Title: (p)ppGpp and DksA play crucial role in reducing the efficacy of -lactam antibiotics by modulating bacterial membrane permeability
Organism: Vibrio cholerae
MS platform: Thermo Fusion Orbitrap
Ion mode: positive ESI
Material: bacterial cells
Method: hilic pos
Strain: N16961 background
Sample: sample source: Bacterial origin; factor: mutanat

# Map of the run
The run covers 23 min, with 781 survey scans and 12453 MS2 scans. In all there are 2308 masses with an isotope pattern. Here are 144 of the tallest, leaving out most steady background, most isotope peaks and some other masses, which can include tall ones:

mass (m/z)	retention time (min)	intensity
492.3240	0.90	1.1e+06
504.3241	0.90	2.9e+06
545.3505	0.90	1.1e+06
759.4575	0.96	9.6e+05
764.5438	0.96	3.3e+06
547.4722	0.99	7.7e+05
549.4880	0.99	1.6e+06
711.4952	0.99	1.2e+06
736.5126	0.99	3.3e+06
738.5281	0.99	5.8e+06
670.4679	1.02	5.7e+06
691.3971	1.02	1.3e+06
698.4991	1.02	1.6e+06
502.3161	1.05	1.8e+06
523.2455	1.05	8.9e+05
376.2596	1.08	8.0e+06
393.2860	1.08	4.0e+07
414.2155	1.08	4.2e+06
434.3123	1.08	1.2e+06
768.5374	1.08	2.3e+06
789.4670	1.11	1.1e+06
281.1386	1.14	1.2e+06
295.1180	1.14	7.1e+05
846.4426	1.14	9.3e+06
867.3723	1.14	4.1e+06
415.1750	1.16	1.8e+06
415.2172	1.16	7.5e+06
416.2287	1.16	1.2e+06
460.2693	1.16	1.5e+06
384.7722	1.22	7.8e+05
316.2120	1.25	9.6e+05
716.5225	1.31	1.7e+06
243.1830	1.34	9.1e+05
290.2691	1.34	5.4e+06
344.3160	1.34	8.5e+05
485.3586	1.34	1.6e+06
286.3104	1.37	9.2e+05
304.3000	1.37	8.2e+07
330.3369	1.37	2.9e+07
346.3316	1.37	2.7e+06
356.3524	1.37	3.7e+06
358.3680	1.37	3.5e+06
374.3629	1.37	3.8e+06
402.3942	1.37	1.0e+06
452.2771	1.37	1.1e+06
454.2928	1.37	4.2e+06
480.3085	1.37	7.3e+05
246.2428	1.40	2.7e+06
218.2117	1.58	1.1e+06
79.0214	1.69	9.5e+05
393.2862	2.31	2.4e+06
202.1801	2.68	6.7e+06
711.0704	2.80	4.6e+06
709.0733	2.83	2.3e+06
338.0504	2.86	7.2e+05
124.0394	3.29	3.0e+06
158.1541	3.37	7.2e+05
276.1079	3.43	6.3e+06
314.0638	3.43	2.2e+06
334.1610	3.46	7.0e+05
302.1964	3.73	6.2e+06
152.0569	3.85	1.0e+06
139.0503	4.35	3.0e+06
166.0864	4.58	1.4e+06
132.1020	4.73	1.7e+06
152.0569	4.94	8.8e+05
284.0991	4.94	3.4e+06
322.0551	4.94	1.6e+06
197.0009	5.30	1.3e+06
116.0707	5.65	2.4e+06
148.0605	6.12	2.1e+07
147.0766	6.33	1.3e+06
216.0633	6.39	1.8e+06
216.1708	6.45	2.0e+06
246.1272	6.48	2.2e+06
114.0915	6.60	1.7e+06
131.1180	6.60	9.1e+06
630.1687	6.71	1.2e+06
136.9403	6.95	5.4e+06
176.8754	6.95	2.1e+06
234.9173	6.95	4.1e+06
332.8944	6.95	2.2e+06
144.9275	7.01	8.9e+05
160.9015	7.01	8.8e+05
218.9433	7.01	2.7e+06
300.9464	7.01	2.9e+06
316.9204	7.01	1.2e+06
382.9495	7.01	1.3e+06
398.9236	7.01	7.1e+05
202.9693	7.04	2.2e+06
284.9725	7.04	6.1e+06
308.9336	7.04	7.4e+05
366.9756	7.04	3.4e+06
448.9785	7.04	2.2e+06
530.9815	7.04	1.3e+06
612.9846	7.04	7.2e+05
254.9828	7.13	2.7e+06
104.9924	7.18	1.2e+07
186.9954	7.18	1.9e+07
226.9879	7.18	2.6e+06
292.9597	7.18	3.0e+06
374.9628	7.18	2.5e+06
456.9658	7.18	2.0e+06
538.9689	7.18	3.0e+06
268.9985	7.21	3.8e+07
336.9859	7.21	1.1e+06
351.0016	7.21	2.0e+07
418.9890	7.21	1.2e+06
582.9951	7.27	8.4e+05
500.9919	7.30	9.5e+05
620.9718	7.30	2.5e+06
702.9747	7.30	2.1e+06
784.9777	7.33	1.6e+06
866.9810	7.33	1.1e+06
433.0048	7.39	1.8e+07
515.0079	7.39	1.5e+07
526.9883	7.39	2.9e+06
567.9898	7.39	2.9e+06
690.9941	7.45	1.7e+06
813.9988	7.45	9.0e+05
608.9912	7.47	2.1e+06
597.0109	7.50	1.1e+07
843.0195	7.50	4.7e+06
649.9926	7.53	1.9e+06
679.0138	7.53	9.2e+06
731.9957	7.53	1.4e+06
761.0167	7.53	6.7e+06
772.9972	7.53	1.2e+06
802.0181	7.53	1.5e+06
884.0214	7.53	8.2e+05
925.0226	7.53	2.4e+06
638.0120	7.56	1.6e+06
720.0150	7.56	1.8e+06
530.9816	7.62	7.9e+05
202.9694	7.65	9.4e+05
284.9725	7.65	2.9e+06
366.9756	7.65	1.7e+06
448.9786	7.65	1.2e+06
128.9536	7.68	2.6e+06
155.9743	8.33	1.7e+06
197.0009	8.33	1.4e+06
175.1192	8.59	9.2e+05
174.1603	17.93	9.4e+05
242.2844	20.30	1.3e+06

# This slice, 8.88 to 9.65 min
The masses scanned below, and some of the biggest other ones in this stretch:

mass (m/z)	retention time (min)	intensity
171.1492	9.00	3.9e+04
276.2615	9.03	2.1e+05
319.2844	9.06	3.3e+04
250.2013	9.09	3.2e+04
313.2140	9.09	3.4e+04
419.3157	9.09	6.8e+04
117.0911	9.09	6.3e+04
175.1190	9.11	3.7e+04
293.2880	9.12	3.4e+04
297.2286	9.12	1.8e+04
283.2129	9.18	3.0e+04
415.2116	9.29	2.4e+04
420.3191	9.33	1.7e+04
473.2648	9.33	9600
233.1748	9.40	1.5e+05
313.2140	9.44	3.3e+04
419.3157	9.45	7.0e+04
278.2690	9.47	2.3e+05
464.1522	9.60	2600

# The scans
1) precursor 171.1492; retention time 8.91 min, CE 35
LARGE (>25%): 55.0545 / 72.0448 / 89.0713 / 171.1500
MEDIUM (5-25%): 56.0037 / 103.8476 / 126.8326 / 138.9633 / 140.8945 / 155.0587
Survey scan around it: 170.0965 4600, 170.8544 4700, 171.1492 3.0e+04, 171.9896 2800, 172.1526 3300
Tentative composition C9H19N2O+. Estimated probability 0.78. Likely class: Organic carbonic acids and derivatives.
Possible structures for C9H18N2O [M+H]+ (probability):
  3-Cyclohexyl-1,1-dimethylurea, CN(C)C(=O)NC1CCCCC1, p=28%
  3-(2-cyclobutylethyl)-1,1-dimethylurea, CN(C)C(=O)NCCC1CCC1, p=3%
  not listed, p=69%
Annotated peaks:
  m/z 55.0545 C4H7+
  m/z 72.0448 C3H6NO+ loss of C6H13N
  m/z 89.0713 C3H9N2O+ loss of C6H10
  m/z 171.1500 C9H19N2O+ precursor

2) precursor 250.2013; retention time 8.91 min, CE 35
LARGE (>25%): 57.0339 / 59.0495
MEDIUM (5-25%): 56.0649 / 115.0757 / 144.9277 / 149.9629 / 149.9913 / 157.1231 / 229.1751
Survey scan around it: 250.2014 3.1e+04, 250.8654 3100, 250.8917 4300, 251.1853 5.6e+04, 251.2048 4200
C12H28NO4+; most likely C12H24O4 as [M+NH4]+. No structure assigned. Estimated probability 0.79. Likely class: Organooxygen compounds.
Possible structures for C12H24O4 [M+NH4]+ (probability):
  C=CCOCC(C)OCC(C)OCC(C)O, p=25%
  2-[2-(2-prop-2-enoxypropoxy)propoxy]propan-1-ol, C=CCOC(C)COC(C)COC(C)CO, p=10%
  not listed, p=65%
Annotated peaks:
  m/z 57.0339 C3H5O+
  m/z 59.0495 C3H7O+
  m/z 115.0757 C6H11O2+
  m/z 157.1231 C9H17O2+

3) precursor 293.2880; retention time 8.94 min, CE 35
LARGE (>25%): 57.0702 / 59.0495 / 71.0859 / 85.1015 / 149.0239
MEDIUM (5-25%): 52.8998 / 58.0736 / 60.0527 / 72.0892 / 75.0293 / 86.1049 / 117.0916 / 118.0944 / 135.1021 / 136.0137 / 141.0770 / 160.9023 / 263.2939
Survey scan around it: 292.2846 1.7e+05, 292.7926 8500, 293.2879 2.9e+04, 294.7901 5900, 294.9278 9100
C16H38NO3+; most likely C16H34O3 as [M+NH4]+. No structure assigned. What was isolated is the M+1 isotope of that ion. Estimated probability 0.89.

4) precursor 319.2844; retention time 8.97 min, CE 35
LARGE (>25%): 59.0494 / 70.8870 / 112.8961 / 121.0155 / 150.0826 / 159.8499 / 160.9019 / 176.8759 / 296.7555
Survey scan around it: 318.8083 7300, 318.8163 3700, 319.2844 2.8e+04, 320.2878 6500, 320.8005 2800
Tentative composition C18H39O4+. This ion alone may not settle the call. Some main peaks are unassigned, so the spectrum may be mixed.

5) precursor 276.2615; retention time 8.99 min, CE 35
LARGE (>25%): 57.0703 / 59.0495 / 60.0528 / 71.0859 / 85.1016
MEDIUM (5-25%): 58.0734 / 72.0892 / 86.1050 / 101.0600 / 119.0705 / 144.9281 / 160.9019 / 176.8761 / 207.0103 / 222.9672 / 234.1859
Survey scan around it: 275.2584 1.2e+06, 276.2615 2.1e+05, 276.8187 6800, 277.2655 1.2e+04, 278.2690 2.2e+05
C16H35O3+; most likely C16H34O3 as [M+H]+. No structure assigned. What was isolated is the M+1 isotope of that ion. Estimated probability 0.92.

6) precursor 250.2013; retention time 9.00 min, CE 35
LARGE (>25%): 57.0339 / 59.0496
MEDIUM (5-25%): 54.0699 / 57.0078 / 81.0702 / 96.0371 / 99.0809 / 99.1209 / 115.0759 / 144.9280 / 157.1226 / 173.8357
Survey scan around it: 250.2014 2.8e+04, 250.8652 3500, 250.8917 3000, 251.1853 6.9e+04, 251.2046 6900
Tentative composition C12H28NO4+. Estimated probability 0.67.
Possible structures for C12H24O4 [M+NH4]+ (probability):
  C=CCOCC(C)OCC(C)OCC(C)O, p=31%
  2-[2-(2-prop-2-enoxypropoxy)propoxy]propan-1-ol, C=CCOC(C)COC(C)COC(C)CO, p=5%
  not listed, p=64%
Annotated peaks:
  m/z 57.0339 C3H5O+
  m/z 59.0496 C3H7O+
  m/z 81.0702 C6H9+
  m/z 99.0809 C6H11O+
  m/z 115.0759 C6H11O2+
  m/z 157.1226 C9H17O2+

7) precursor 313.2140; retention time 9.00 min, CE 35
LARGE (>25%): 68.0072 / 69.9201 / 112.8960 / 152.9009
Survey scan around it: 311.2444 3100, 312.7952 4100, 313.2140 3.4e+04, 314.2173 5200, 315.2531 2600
Ion formula C16H34KO3+; adduct and structure open. This ion alone may not settle the call. Some main peaks are unassigned, so the spectrum may be mixed.

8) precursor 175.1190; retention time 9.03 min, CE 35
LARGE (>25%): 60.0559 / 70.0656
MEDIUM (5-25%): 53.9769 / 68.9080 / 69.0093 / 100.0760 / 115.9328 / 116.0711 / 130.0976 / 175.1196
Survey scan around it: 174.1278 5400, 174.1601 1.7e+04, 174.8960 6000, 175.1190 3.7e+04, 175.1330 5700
Tentatively Arginine, NC(N)=NCCCC(N)C(=O)O (C6H14N4O2, [M+H]+). Estimated probability 0.66. Likely class: Carboxylic acids and derivatives.
Possible structures for C6H14N4O2 [M+H]+ (probability):
  Arginine, NC(N)=NCCCC(N)C(=O)O, p=66%
  not listed, p=34%
Annotated peaks:
  m/z 69.0093 C2HN2O+
  m/z 70.0656 C4H8N+
  m/z 100.0760 C5H10NO+ loss of CH5N3O
  m/z 116.0711 C5H10NO2+ loss of CH5N3
  m/z 130.0976 C5H12N3O+ loss of CH3NO
  m/z 175.1196 C6H15N4O2+ precursor

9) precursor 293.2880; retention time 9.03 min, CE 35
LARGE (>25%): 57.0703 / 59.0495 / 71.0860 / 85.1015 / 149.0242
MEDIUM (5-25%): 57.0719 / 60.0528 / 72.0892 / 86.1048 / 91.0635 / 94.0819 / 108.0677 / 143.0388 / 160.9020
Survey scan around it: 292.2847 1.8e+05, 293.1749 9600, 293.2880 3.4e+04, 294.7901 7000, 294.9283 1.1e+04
C16H38NO3+; most likely C16H34O3 as [M+NH4]+. No structure assigned. What was isolated is the M+1 isotope of that ion. Estimated probability 0.89.

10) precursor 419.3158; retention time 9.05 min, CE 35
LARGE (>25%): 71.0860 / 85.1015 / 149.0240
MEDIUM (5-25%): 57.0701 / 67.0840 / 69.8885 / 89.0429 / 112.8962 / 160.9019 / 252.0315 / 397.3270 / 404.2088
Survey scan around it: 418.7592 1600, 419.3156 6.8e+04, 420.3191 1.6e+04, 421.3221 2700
Formula candidates: C26H43O4+ 0.75. The first would be C26H42O4 as [M+H]+. Assuming C26H43O4+: assigned product ions: 149.0240 C8H5O3+, 85.1015 C6H13+, 71.0860 C5H11+, 57.0701 C4H9+. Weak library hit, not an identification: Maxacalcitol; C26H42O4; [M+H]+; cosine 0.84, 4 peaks.

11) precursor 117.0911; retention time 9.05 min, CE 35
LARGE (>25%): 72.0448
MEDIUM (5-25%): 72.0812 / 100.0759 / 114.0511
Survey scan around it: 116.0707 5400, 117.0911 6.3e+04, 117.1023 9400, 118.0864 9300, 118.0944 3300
Ion formula C6H13O2+; adduct and structure open. Possibly formed in the source. Some main peaks are unassigned, so the spectrum may be mixed.

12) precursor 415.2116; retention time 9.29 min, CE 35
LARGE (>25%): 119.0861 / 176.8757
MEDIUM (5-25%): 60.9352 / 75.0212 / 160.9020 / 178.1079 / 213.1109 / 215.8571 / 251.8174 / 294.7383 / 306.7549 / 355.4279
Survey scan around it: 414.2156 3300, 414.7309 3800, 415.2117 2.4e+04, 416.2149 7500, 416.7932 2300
Tentative composition C24H31O6+. Some main peaks are unassigned, so the spectrum may be mixed.

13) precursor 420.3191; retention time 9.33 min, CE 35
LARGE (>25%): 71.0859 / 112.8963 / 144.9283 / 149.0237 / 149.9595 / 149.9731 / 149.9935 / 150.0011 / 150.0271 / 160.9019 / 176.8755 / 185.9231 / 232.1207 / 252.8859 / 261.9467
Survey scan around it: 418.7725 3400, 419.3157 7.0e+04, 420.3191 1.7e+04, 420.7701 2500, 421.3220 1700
Ion formula C26H43O4+; adduct and structure open. What was isolated is the M+1 isotope of that ion.

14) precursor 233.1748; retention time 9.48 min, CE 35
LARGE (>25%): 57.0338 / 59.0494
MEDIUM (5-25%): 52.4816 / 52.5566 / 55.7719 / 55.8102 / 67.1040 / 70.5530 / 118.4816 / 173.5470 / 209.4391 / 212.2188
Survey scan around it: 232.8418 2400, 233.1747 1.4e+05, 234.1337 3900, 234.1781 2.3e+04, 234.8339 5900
Ion formula C12H25O4+; adduct and structure open. Estimated probability 0.91.
Possible structures (probability):
  CC=COC(C)COCC(C)OCC(C)O as [M+H]+ (in silico), p=6%
  Tetrapropylene glycol, CC(O)COC(C)COC(C)COC(C)CO as [M+H-H2O]+, p=5%
  3-[3-(3-prop-2-enoxypropoxy)propoxy]propan-1-ol, C=CCOCCCOCCCOCCCO as [M+H]+, p=3%
  not listed, p=86%
Annotated peaks:
  m/z 57.0338 C3H5O+
  m/z 59.0494 C3H7O+

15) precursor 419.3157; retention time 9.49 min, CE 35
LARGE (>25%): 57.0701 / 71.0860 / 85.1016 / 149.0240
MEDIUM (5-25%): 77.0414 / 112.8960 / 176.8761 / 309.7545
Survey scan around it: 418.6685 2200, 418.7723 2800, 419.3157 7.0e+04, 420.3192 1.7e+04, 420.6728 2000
Formula candidates: C26H43O4+ 0.86. Assuming C26H43O4+: fragments: 149.0240 C8H5O3+, 85.1016 C6H13+, 71.0860 C5H11+, 57.0701 C4H9+. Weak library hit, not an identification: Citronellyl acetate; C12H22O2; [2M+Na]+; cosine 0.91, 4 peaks.

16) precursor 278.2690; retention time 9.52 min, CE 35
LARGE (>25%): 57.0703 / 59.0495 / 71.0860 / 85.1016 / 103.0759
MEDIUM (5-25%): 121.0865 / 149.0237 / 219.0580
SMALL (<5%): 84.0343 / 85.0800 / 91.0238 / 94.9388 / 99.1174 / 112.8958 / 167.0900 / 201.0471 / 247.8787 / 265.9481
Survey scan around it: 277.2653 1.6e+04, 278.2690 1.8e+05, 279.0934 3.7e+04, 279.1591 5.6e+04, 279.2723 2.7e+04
[M+NH4]+ of C15H32O3; a weak lead is 1-[2-(2-methoxyethoxy)ethoxy]decane, CCCCCCCCCCOCCOCCOC or something close to it. Estimated probability 0.52. Likely class: Organooxygen compounds.
Annotated peaks:
  m/z 57.0703 C4H9+
  m/z 59.0495 C3H7O+
  m/z 71.0860 C5H11+
  m/z 85.1016 C6H13+
  m/z 103.0759 C5H11O2+
  m/z 121.0865 C5H13O3+

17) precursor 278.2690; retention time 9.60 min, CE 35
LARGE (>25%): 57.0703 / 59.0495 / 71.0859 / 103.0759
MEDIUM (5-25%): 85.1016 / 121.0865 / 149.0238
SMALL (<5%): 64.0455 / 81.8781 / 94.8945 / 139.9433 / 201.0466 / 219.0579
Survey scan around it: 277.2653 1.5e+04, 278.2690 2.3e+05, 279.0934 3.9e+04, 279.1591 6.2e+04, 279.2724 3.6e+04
[M+NH4]+ of C15H32O3; a weak lead is 1-[2-(2-methoxyethoxy)ethoxy]decane, CCCCCCCCCCOCCOCCOC or something close to it. Estimated probability 0.52. Likely class: Organooxygen compounds.
Annotated peaks:
  m/z 57.0703 C4H9+
  m/z 59.0495 C3H7O+
  m/z 71.0859 C5H11+
  m/z 85.1016 C6H13+
  m/z 103.0759 C5H11O2+
  m/z 121.0865 C5H13O3+

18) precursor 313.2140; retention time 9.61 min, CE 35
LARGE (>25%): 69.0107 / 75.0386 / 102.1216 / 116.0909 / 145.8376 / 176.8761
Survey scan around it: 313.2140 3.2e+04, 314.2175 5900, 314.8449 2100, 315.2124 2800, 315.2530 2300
Ion formula C16H34KO3+; adduct and structure open. This ion alone may not settle the call. Some main peaks are unassigned, so the spectrum may be mixed.

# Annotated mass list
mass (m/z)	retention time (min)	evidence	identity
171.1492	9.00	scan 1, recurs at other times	tentatively C9H19N2O+ (perhaps background, or a peak's tail)
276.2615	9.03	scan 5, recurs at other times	perhaps an isotope peak of C16H35O3+ (perhaps background, or a peak's tail)
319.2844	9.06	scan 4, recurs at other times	tentatively C18H39O4+ (the spectrum may be mixed) (perhaps background, or a peak's tail)
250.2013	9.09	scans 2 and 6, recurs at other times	probably C12H24O4 [M+NH4]+ (perhaps background, or a peak's tail)
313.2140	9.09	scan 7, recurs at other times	probably C16H34KO3+ (the spectrum may be mixed) (perhaps background, or a peak's tail)
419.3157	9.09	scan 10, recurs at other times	unassigned (perhaps background, or a peak's tail)
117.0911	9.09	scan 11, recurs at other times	probably C6H13O2+ (the spectrum may be mixed) (perhaps background, or a peak's tail)
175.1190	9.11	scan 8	tentatively Arginine, C6H14N4O2 [M+H]+
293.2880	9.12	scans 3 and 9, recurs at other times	perhaps an isotope peak of C16H38NO3+ (perhaps background, or a peak's tail)
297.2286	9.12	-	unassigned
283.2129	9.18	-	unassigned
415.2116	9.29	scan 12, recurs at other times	tentatively C24H31O6+ (the spectrum may be mixed) (perhaps background, or a peak's tail)
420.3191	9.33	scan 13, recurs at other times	perhaps an isotope peak of C26H43O4+ (perhaps background, or a peak's tail)
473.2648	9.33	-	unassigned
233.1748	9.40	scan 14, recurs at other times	C12H25O4+ (perhaps background, or a peak's tail)
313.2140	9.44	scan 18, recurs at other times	probably C16H34KO3+ (the spectrum may be mixed) (perhaps background, or a peak's tail)
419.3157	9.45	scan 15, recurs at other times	unassigned (perhaps background, or a peak's tail)
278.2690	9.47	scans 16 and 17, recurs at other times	tentatively 1-[2-(2-methoxyethoxy)ethoxy]decane or an isomer, C15H32O3 [M+NH4]+, usually a lab contaminant (perhaps background, or a peak's tail)
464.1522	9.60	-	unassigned